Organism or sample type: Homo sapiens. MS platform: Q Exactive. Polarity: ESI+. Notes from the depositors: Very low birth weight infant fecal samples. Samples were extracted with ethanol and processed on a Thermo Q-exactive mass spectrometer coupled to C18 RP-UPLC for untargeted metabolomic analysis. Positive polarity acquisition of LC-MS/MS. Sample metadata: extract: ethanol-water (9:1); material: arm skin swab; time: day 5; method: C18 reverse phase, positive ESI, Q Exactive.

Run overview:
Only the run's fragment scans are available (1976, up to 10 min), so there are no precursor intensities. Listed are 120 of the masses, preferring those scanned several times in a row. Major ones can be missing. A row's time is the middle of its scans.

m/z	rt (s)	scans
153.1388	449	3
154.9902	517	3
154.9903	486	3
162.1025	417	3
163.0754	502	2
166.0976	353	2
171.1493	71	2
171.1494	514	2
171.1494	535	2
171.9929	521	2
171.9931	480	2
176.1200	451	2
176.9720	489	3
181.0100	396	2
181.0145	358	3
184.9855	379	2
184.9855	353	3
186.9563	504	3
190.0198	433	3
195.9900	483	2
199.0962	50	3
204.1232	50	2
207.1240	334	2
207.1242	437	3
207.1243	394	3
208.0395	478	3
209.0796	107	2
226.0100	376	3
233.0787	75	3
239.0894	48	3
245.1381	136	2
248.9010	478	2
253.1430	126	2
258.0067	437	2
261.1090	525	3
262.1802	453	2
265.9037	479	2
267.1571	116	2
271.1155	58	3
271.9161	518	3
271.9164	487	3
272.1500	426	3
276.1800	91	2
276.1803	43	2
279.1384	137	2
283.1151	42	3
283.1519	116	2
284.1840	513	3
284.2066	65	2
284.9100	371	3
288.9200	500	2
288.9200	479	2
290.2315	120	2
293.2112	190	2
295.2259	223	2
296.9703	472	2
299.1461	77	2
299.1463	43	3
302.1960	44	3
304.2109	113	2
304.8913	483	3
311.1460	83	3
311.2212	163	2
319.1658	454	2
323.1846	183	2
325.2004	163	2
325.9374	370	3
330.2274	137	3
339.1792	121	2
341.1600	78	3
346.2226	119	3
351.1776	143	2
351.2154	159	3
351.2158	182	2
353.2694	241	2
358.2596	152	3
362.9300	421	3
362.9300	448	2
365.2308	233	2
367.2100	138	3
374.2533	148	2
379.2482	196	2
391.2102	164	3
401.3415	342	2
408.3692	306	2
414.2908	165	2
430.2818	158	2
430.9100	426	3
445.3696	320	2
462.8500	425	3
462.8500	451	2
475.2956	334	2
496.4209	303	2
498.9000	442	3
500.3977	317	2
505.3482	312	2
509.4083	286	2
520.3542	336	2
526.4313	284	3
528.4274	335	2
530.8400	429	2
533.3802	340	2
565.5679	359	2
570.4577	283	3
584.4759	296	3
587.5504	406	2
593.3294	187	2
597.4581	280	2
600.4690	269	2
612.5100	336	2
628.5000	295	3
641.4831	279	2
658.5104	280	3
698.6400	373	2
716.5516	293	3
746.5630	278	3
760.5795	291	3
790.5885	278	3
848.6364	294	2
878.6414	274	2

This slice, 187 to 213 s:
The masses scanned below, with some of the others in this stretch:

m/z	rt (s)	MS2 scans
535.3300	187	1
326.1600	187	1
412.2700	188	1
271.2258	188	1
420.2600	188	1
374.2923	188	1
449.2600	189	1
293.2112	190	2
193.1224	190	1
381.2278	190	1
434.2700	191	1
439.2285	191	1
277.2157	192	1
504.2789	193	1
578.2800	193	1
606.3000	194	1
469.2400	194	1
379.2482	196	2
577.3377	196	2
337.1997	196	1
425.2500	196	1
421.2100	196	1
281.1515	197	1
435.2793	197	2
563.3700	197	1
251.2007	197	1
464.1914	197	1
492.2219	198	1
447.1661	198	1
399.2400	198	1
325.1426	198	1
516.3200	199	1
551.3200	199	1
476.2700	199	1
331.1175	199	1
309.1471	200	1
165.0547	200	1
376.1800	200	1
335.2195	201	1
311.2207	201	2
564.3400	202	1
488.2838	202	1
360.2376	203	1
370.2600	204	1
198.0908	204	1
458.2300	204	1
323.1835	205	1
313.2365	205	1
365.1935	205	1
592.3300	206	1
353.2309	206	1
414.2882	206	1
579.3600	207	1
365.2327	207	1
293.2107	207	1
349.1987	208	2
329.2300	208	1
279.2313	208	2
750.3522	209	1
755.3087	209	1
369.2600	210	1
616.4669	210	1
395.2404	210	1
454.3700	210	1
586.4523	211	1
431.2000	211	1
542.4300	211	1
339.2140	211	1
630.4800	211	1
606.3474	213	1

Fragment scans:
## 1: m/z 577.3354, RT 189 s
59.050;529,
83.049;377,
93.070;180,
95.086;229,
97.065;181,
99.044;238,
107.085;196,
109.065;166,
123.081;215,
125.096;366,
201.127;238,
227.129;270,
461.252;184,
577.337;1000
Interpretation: Ion formula C32H49O9+; adduct and structure open. A better scan would help confirm this. (p = 0.97).
Peaks:
- m/z 577.337 precursor
- m/z 461.252 C26H37O7+ (C6H12O2 lost)
- m/z 227.129 C12H19O4+
- m/z 201.127 C14H17O+
- m/z 125.096 C8H13O+
- m/z 123.081 C8H11O+
- m/z 109.065 C7H9O+
- m/z 107.085 C8H11+
- m/z 99.044 C5H7O2+
- m/z 97.065 C6H9O+
- m/z 95.086 C7H11+
- m/z 93.070 C7H9+
- m/z 83.049 C5H7O+
- m/z 59.050 C3H7O+

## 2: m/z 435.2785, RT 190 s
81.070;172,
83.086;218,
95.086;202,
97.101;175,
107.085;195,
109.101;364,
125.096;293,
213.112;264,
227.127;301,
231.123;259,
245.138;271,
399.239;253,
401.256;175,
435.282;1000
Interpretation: By mass alone: 109.101 C8H13+, 107.085 C8H11+, 97.101 C7H13+, 95.086 C7H11+, 83.086 C6H11+, 81.070 C6H9+.

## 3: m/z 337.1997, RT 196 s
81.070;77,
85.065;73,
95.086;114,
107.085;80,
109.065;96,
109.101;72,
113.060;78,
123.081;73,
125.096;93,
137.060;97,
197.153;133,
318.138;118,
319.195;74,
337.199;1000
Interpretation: Ion formula C19H29O5+; adduct and structure open. A better scan would help confirm this. (p = 0.95).
Peaks:
- m/z 337.199 precursor
- m/z 197.153 C12H21O2+ (C7H8O3 lost)
- m/z 137.060 C8H9O2+
- m/z 125.096 C8H13O+
- m/z 123.081 C8H11O+
- m/z 113.060 C6H9O2+
- m/z 109.101 C8H13+
- m/z 109.065 C7H9O+
- m/z 107.085 C8H11+
- m/z 95.086 C7H11+
- m/z 85.065 C5H9O+
- m/z 81.070 C6H9+

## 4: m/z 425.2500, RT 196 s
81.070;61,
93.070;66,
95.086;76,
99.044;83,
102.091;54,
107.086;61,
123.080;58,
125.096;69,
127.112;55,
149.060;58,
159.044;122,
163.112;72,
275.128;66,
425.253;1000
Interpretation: Best ion formula, uncertain: C23H37O7+. A better scan would help confirm this. (p = 0.68).
Peaks:
- m/z 425.253 precursor
- m/z 163.112 C11H15O+
- m/z 159.044 C10H7O2+
- m/z 149.060 C9H9O2+
- m/z 127.112 C8H15O+
- m/z 125.096 C8H13O+
- m/z 123.080 C8H11O+
- m/z 107.086 C8H11+
- m/z 99.044 C5H7O2+
- m/z 95.086 C7H11+
- m/z 93.070 C7H9+
- m/z 81.070 C6H9+

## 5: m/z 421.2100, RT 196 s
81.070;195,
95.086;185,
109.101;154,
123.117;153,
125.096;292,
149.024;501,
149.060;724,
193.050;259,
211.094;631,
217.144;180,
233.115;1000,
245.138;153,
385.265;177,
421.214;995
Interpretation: By mass alone: 123.117 C9H15+, 109.101 C8H13+, 95.086 C7H11+, 81.070 C6H9+.

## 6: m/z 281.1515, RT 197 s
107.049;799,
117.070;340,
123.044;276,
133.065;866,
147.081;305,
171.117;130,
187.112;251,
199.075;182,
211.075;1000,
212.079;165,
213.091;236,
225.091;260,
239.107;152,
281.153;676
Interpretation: Ion C19H21O2+, likely [M+H]+ of C19H20O2; structure open. (p = 0.85).
Peaks:
- m/z 281.153 precursor
- m/z 239.107 C16H15O2+ (C3H6 lost)
- m/z 225.091 C15H13O2+ (C4H8 lost)
- m/z 213.091 C14H13O2+ (C5H8 lost)
- m/z 211.075 C14H11O2+ (C5H10 lost)
- m/z 199.075 C13H11O2+ (C6H10 lost)
- m/z 187.112 C13H15O+ (C6H6O lost)
- m/z 171.117 C13H15+ (C6H6O2 lost)
- m/z 147.081 C10H11O+ (C9H10O lost)
- m/z 133.065 C9H9O+ (C10H12O lost)
- m/z 123.044 C7H7O2+ (C12H14 lost)
- m/z 117.070 C9H9+ (C10H12O2 lost)
- m/z 107.049 C7H7O+ (C12H14O lost)
Structure candidates for C19H20O2 [M+H]+, most likely first:
- Oc1ccc2cc1Oc1ccc(cc1)CCCC=CCC2 (46%)
- not listed (54%)

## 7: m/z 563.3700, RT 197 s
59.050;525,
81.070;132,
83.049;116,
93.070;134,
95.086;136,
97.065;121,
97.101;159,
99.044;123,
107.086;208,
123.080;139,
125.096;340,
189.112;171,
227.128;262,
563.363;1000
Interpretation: By mass alone: 107.086 C8H11+, 97.101 C7H13+, 95.086 C7H11+, 93.070 C7H9+, 81.070 C6H9+, 59.050 C3H7O+. Formula candidates: C31H51N2O7+, score 0.15; C36H51O5+, score 0.09.

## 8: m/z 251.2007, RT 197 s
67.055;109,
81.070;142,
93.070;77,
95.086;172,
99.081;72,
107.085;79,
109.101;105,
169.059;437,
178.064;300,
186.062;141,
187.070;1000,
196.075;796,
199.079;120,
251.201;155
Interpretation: Ion formula C16H27O2+; adduct and structure open. Much of the strong signal is not assigned to this ion.

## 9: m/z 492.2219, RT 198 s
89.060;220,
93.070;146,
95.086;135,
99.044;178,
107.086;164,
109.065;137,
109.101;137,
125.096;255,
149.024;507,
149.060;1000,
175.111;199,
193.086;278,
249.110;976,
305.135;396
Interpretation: Ion C25H34NO9+, likely [M+NH4]+ of C25H30O9; structure open. A better scan would help confirm this. (p = 0.76).
Peaks:
- m/z 193.086 C11H13O3+
- m/z 175.111 C12H15O+
- m/z 149.060 C9H9O2+
- m/z 149.024 C8H5O3+
- m/z 125.096 C8H13O+
- m/z 109.101 C8H13+
- m/z 109.065 C7H9O+
- m/z 107.086 C8H11+
- m/z 99.044 C5H7O2+
- m/z 95.086 C7H11+
- m/z 93.070 C7H9+
- m/z 89.060 C4H9O2+

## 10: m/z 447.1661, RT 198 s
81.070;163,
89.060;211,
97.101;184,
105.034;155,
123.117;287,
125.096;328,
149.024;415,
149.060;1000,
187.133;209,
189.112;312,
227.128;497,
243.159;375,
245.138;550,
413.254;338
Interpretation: Best ion formula, uncertain: C23H27O9+. This ion alone may not settle the call. (p = 0.83).
Peaks:
- m/z 245.138 C12H21O5+
- m/z 227.128 C12H19O4+
- m/z 189.112 C9H17O4+
- m/z 187.133 C10H19O3+
- m/z 149.060 C9H9O2+
- m/z 149.024 C8H5O3+
- m/z 125.096 C8H13O+
- m/z 123.117 C9H15+
- m/z 105.034 C7H5O+
- m/z 97.101 C7H13+
- m/z 89.060 C4H9O2+
- m/z 81.070 C6H9+

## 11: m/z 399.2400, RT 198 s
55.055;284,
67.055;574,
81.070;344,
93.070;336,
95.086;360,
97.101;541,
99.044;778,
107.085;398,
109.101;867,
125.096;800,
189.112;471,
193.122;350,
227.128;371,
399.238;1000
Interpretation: Best ion formula, uncertain: C21H35O7+. A better scan would help confirm this. (p = 0.74).
Peaks:
- m/z 399.238 precursor
- m/z 227.128 C12H19O4+ (C9H16O3 lost)
- m/z 193.122 C12H17O2+
- m/z 189.112 C9H17O4+
- m/z 125.096 C8H13O+
- m/z 109.101 C8H13+
- m/z 107.085 C8H11+
- m/z 99.044 C5H7O2+
- m/z 97.101 C7H13+
- m/z 95.086 C7H11+
- m/z 93.070 C7H9+
- m/z 81.070 C6H9+
- m/z 67.055 C5H7+
- m/z 55.055 C4H7+

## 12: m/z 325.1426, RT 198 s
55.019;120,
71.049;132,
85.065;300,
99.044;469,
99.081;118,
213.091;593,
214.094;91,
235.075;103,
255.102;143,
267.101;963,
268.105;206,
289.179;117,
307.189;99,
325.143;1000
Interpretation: Ion C20H21O4+, likely [M+H]+ of C20H20O4; structure open. (p = 0.94).
Peaks:
- m/z 325.143 precursor
- m/z 267.101 C17H15O3+ (C3H6O lost)
- m/z 255.102 C16H15O3+ (C4H6O lost)
- m/z 235.075 C16H11O2+ (C4H10O2 lost)
- m/z 213.091 C14H13O2+ (C6H8O2 lost)
- m/z 99.081 C6H11O+
- m/z 99.044 C5H7O2+
- m/z 85.065 C5H9O+
- m/z 71.049 C4H7O+
- m/z 55.019 C3H3O+

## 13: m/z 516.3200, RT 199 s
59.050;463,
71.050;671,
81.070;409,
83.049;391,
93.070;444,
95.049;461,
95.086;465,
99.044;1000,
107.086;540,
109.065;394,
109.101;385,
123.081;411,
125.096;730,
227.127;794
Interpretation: Best ion formula, uncertain: C26H46NO9+. (p = 0.51).
Peaks:
- m/z 227.127 C12H19O4+
- m/z 125.096 C8H13O+
- m/z 123.081 C8H11O+
- m/z 109.101 C8H13+
- m/z 109.065 C7H9O+
- m/z 107.086 C8H11+
- m/z 99.044 C5H7O2+
- m/z 95.086 C7H11+
- m/z 95.049 C6H7O+
- m/z 93.070 C7H9+
- m/z 83.049 C5H7O+
- m/z 81.070 C6H9+
- m/z 71.050 C4H7O+
- m/z 59.050 C3H7O+
Structure candidates for C26H42O9 [M+NH4]+, most likely first:
- Pseudomonic acid D, CC(=CC(=O)OCCCCC=CCCC(=O)O)CC1OCC(CC2OC2C(C)C(C)O)C(O)C1O (43%)
- not listed (57%)

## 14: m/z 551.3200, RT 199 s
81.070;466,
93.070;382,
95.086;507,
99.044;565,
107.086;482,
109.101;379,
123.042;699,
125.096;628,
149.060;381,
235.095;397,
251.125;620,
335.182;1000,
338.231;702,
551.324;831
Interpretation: Best ion formula, uncertain: C28H48NaO9+. This ion alone may not settle the call. (p = 0.53).
Peaks:
- m/z 551.324 precursor
- m/z 335.182 C17H28NaO5+
- m/z 251.125 C12H20NaO4+
- m/z 149.060 C9H9O2+
- m/z 125.096 C8H13O+
- m/z 123.042 C5H8NaO2+
- m/z 109.101 C8H13+
- m/z 107.086 C8H11+
- m/z 99.044 C5H7O2+
- m/z 95.086 C7H11+
- m/z 93.070 C7H9+
- m/z 81.070 C6H9+

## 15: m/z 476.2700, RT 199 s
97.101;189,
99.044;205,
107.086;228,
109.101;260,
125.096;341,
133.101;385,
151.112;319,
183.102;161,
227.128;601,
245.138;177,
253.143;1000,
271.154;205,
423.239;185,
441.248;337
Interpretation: By mass alone: 133.101 C10H13+, 109.101 C8H13+, 107.086 C8H11+, 97.101 C7H13+.

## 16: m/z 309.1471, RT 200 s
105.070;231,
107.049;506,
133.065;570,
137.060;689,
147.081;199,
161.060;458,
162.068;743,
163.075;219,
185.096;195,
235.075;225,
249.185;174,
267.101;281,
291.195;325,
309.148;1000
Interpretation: Best ion formula, uncertain: C20H21O3+. (p = 0.81).
Peaks:
- m/z 309.148 precursor
- m/z 267.101 C17H15O3+ (C3H6 lost)
- m/z 235.075 C16H11O2+ (C4H10O lost)
- m/z 185.096 C13H13O+ (C7H8O2 lost)
- m/z 163.075 C10H11O2+ (C10H10O lost)
- m/z 162.068 C10H10O2+•
- m/z 161.060 C10H9O2+ (C10H12O lost)
- m/z 147.081 C10H11O+ (C10H10O2 lost)
- m/z 137.060 C8H9O2+ (C12H12O lost)
- m/z 133.065 C9H9O+ (C11H12O2 lost)
- m/z 107.049 C7H7O+
- m/z 105.070 C8H9+
Structure candidates for C20H22O4 [M+H-H2O]+, most likely first:
- Galeon, COc1cc2ccc1Oc1cc(ccc1O)CCC(=O)CCCC2 (11%)
- not listed (89%)

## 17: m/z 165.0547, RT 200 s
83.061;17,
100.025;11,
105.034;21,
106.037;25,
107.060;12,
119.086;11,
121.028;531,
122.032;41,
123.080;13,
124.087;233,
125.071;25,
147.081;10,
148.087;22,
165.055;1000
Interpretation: Best ion formula, uncertain: C9H9O3+. (p = 0.67).
Peaks:
- m/z 165.055 precursor
- m/z 121.028 C7H5O2+ (C2H4O lost)
- m/z 105.034 C7H5O+ (C2H4O2 lost)

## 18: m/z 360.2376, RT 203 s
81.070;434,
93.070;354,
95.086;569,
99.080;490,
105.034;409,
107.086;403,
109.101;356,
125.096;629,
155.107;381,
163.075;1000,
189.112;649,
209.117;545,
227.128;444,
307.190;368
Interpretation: A weak lead: FA 18:3;O4, C18H30O6, [M+NH4]+. (p = 0.57).
Peaks:
- m/z 307.190 C18H27O4+ (2 H2O + NH3 lost)
- m/z 227.128 C12H19O4+ (C6H15NO2 lost)
- m/z 189.112 C9H17O4+ (C9H17NO2 lost)
- m/z 163.075 C10H11O2+
- m/z 155.107 C9H15O2+
- m/z 125.096 C8H13O+
- m/z 109.101 C8H13+
- m/z 107.086 C8H11+
- m/z 105.034 C7H5O+
- m/z 99.080 C6H11O+
- m/z 95.086 C7H11+
- m/z 93.070 C7H9+
- m/z 81.070 C6H9+

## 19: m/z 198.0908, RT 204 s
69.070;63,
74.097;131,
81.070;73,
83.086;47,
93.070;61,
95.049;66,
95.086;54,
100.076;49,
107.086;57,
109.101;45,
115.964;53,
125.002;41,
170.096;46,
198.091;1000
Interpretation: Mass differences fit CO to 170.096. Formula candidates: C13H12NO+, score 0.50. Top candidate: [M+H]+ of C13H11NO. Under C13H12NO+: assigned ions: 170.096 C12H12N+, 95.049 C6H7O+, 93.070 C7H9+.

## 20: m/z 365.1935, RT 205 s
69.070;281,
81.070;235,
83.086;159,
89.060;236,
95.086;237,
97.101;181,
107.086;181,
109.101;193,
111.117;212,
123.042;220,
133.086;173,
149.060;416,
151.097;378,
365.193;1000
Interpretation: Appears at about the same time as scan 18, and together they fit one molecule, C18H30O6, as [M+NH4]+ there and [M+Na]+ here. So this ion is probably C18H30NaO6+.
Peaks:
- m/z 365.193 precursor
- m/z 151.097 C6H15O4+
- m/z 149.060 C9H9O2+
- m/z 133.086 C6H13O3+
- m/z 123.042 C5H8NaO2+
- m/z 111.117 C8H15+
- m/z 109.101 C8H13+
- m/z 107.086 C8H11+
- m/z 97.101 C7H13+
- m/z 95.086 C7H11+
- m/z 89.060 C4H9O2+
- m/z 83.086 C6H11+
- m/z 81.070 C6H9+
- m/z 69.070 C5H9+

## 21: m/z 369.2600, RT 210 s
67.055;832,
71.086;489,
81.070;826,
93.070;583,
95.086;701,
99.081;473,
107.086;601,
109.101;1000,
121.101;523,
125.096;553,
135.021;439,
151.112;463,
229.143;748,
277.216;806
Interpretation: By mass alone: 121.101 C9H13+, 109.101 C8H13+, 107.086 C8H11+, 95.086 C7H11+, 93.070 C7H9+, 81.070 C6H9+, 71.086 C5H11+, 67.055 C5H7+. Formula candidates: C19H38NaO5+, score 0.15. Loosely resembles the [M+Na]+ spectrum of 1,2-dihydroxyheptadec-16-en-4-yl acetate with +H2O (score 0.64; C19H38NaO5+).

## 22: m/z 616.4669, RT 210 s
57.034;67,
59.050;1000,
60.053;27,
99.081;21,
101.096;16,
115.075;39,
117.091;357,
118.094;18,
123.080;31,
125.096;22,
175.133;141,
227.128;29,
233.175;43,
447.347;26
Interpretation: [M+NH4]+ of C30H62O11, probably PPG (10), CC(O)COC(C)COC(C)COC(C)COC(C)COC(C)COC(C)COC(C)COC(C)COC(C)CO. (p = 0.81). Likely class: Organooxygen compounds.
Peaks:
- m/z 233.175 C12H25O4+
- m/z 175.133 C9H19O3+
- m/z 117.091 C6H13O2+
- m/z 59.050 C3H7O+
- m/z 57.034 C3H5O+
Structure candidates for C30H62O11 [M+NH4]+, most likely first:
- PPG (10), CC(O)COC(C)COC(C)COC(C)COC(C)COC(C)COC(C)COC(C)COC(C)COC(C)CO (81%)
- CC(O)COC(C)COC(C)COC(C)COC(C)COCC(C)OCC(C)OCC(C)OCC(C)OCC(C)O (6%)
- not listed (13%)

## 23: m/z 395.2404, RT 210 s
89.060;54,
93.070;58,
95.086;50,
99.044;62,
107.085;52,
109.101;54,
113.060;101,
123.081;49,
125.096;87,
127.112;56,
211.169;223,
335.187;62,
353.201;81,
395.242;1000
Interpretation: By mass alone: 109.101 C8H13+, 107.085 C8H11+, 95.086 C7H11+, 93.070 C7H9+, 89.060 C4H9O2+. Possible markers: 89.060 (polyethylene glycol unit).

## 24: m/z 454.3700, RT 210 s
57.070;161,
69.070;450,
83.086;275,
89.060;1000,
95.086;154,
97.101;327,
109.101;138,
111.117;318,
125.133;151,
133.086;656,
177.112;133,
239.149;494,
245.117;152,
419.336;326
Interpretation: Best ion formula, uncertain: C23H52NO7+. A better scan would help confirm this. (p = 0.73).
Peaks:
- m/z 419.336 C23H47O6+ (H2O + NH3 lost)
- m/z 239.149 C10H23O6+
- m/z 177.112 C8H17O4+
- m/z 133.086 C6H13O3+
- m/z 125.133 C9H17+
- m/z 111.117 C8H15+
- m/z 109.101 C8H13+
- m/z 97.101 C7H13+
- m/z 95.086 C7H11+
- m/z 89.060 C4H9O2+
- m/z 83.086 C6H11+
- m/z 69.070 C5H9+
- m/z 57.070 C4H9+

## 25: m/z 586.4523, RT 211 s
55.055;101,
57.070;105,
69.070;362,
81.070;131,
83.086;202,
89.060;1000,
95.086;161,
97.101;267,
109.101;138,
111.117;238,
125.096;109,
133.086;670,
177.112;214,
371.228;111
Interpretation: Ion C29H64NO10+, likely [M+NH4]+ of C29H60O10; structure open. (p = 0.97).
Peaks:
- m/z 371.228 C16H35O9+
- m/z 177.112 C8H17O4+
- m/z 133.086 C6H13O3+
- m/z 125.096 C8H13O+
- m/z 111.117 C8H15+
- m/z 109.101 C8H13+
- m/z 97.101 C7H13+
- m/z 95.086 C7H11+
- m/z 89.060 C4H9O2+
- m/z 83.086 C6H11+
- m/z 81.070 C6H9+
- m/z 69.070 C5H9+
- m/z 57.070 C4H9+
- m/z 55.055 C4H7+
Structure candidates for C29H60O10 [M+NH4]+, most likely first:
- CCCCCCCCCCCC(O)COCCOCCOCCOCCOCCOCCOCCOCCO (in silico) (11%)
- CCCCCCCCCCCOCCOCCOCCOCCOCCOCCOCCOCCOCCO (5%)
- not listed (84%)

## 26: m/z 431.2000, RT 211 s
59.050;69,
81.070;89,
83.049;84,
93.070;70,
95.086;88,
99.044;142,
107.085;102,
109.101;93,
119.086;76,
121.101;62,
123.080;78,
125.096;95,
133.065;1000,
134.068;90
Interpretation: By mass alone: 121.101 C9H13+, 119.086 C9H11+, 109.101 C8H13+, 107.085 C8H11+, 95.086 C7H11+, 93.070 C7H9+, 81.070 C6H9+, 59.050 C3H7O+. Formula candidates: C31H27O2+, score 0.37; C23H31N2O4S+, score 0.08.

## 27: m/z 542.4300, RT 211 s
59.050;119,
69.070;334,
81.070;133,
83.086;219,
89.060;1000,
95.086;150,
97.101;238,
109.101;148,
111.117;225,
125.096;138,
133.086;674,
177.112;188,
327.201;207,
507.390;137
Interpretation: Ion C27H60NO9+, likely [M+NH4]+ of C27H56O9; structure open. (p = 0.95). Likely class: Organooxygen compounds.
Peaks:
- m/z 507.390 C27H55O8+ (H2O + NH3 lost)
- m/z 327.201 C14H31O8+
- m/z 177.112 C8H17O4+
- m/z 133.086 C6H13O3+
- m/z 125.096 C8H13O+
- m/z 111.117 C8H15+
- m/z 109.101 C8H13+
- m/z 97.101 C7H13+
- m/z 95.086 C7H11+
- m/z 89.060 C4H9O2+
- m/z 83.086 C6H11+
- m/z 81.070 C6H9+
- m/z 69.070 C5H9+
- m/z 59.050 C3H7O+
Structure candidates for C27H56O9 [M+NH4]+, most likely first:
- CCCCCCCCCCCC(O)COCCOCCOCCOCCOCCOCCOCCO (in silico) (9%)
- CCCCCCCCCCCCOCOCCOCCOCCOCCOCCOCCOCCO (5%)
- not listed (86%)

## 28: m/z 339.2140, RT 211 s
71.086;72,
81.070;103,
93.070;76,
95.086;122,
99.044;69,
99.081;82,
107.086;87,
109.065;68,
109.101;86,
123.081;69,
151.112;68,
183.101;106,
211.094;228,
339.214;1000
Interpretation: Ion C19H31O5+, likely [M+H]+ of C19H30O5; structure open. A better scan would help confirm this. (p = 0.76).
Peaks:
- m/z 339.214 precursor
- m/z 183.101 C10H15O3+ (C9H16O2 lost)
- m/z 151.112 C10H15O+ (C9H16O4 lost)
- m/z 123.081 C8H11O+
- m/z 109.101 C8H13+
- m/z 109.065 C7H9O+
- m/z 107.086 C8H11+
- m/z 99.081 C6H11O+
- m/z 99.044 C5H7O2+
- m/z 95.086 C7H11+
- m/z 93.070 C7H9+
- m/z 81.070 C6H9+
- m/z 71.086 C5H11+
Structure candidates for C19H30O5 [M+H]+, most likely first:
- idebenone, COC1=C(OC)C(=O)C(CCCCCCCCCCO)=C(C)C1=O (19%)
- not listed (81%)

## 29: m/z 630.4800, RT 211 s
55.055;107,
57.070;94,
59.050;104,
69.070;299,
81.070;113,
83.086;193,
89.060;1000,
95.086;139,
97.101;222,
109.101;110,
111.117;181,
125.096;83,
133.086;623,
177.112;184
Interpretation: Ion C31H68NO11+, likely [M+NH4]+ of C31H64O11; structure open. (p = 0.96).
Peaks:
- m/z 177.112 C8H17O4+
- m/z 133.086 C6H13O3+
- m/z 125.096 C8H13O+
- m/z 111.117 C8H15+
- m/z 109.101 C8H13+
- m/z 97.101 C7H13+
- m/z 95.086 C7H11+
- m/z 89.060 C4H9O2+
- m/z 83.086 C6H11+
- m/z 81.070 C6H9+
- m/z 69.070 C5H9+
- m/z 59.050 C3H7O+
- m/z 57.070 C4H9+
- m/z 55.055 C4H7+
Structure candidates for C31H64O11 [M+NH4]+, most likely first:
- CCCCCCCCCCCC(O)COCCOCCOCCOCCOCCOCCOCCOCCOCCO (in silico) (7%)
- CCCCCCCCCCCOCCOCCOCCOCCOCCOCCOCCOCCOCCOCCO (3%)
- not listed (90%)

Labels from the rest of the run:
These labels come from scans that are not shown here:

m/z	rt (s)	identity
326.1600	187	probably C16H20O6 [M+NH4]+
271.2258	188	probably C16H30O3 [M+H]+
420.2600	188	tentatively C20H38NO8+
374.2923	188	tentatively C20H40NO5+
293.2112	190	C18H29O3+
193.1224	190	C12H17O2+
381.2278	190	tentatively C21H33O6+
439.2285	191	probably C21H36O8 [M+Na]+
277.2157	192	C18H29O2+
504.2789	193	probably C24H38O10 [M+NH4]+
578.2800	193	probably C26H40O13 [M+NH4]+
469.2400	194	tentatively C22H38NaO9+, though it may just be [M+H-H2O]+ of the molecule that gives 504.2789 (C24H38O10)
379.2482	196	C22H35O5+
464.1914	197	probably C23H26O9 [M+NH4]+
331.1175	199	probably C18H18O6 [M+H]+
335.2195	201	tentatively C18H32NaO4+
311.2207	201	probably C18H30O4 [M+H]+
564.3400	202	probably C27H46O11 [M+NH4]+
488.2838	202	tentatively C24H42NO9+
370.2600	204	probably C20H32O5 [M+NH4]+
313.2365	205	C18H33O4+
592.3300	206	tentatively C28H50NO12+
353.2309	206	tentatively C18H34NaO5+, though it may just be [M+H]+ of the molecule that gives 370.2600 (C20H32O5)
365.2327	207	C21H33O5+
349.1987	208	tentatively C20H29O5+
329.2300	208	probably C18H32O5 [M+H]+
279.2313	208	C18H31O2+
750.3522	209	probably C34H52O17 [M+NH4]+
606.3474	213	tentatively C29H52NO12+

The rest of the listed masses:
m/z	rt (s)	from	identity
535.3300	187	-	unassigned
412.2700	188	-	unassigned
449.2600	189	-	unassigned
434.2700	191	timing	probably [M+NH4]+ of the molecule that gives 439.2285 (C21H36O8)
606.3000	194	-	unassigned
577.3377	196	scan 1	probably C32H49O9+
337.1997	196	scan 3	probably C19H29O5+
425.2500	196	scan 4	tentatively C23H37O7+
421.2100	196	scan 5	unassigned
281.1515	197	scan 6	probably C19H20O2 [M+H]+
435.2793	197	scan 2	unassigned
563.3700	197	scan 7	unassigned
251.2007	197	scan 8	probably C16H27O2+ (the spectrum may be mixed)
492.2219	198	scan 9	probably C25H30O9 [M+NH4]+
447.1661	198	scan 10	tentatively C23H27O9+
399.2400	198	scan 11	tentatively C21H35O7+
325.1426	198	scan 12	probably C20H20O4 [M+H]+
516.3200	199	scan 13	tentatively C26H46NO9+
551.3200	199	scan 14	tentatively C28H48NaO9+
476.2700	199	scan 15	unassigned
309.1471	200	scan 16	tentatively C20H21O3+
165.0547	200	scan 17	tentatively C9H9O3+
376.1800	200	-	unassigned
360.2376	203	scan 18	tentatively FA 18:3;O4, C18H30O6 [M+NH4]+
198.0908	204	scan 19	unassigned
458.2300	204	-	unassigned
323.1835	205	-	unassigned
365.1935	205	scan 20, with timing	probably [M+Na]+ of the molecule that gives 360.2376 (tentatively FA 18:3;O4)
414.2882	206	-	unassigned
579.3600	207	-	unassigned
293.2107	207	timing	probably [M+H-2H2O]+ of the molecule that gives 329.2300 (C18H32O5)
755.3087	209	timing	probably [M+Na]+ of the molecule that gives 750.3522 (C34H52O17)
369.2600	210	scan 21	unassigned
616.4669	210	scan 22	likely PPG (10), C30H62O11 [M+NH4]+, usually a lab contaminant
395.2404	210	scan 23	unassigned
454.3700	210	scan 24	tentatively C23H52NO7+
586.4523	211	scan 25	probably C29H60O10 [M+NH4]+, in a PEG-type series, so probably a contaminant
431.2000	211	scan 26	unassigned
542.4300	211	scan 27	probably C27H56O9 [M+NH4]+, in a PEG-type series, so probably a contaminant
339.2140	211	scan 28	probably C19H30O5 [M+H]+
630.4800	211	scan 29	probably C31H64O11 [M+NH4]+, in a PEG-type series, so probably a contaminant

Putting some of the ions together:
- At 191 s, 2 masses probably come from one molecule, C21H36O8: 439.2285 [M+Na]+ and 434.2700 [M+NH4]+.
- At 203 s, 2 masses probably come from one molecule, tentatively FA 18:3;O4 (C18H30O6): 360.2376 [M+NH4]+ and 365.1935 [M+Na]+.
- At 208 s, 2 masses probably come from one molecule, C18H32O5: 329.2300 [M+H]+ and 293.2107 [M+H-2H2O]+.
- At 209 s, 2 masses probably come from one molecule, C34H52O17: 750.3522 [M+NH4]+ and 755.3087 [M+Na]+.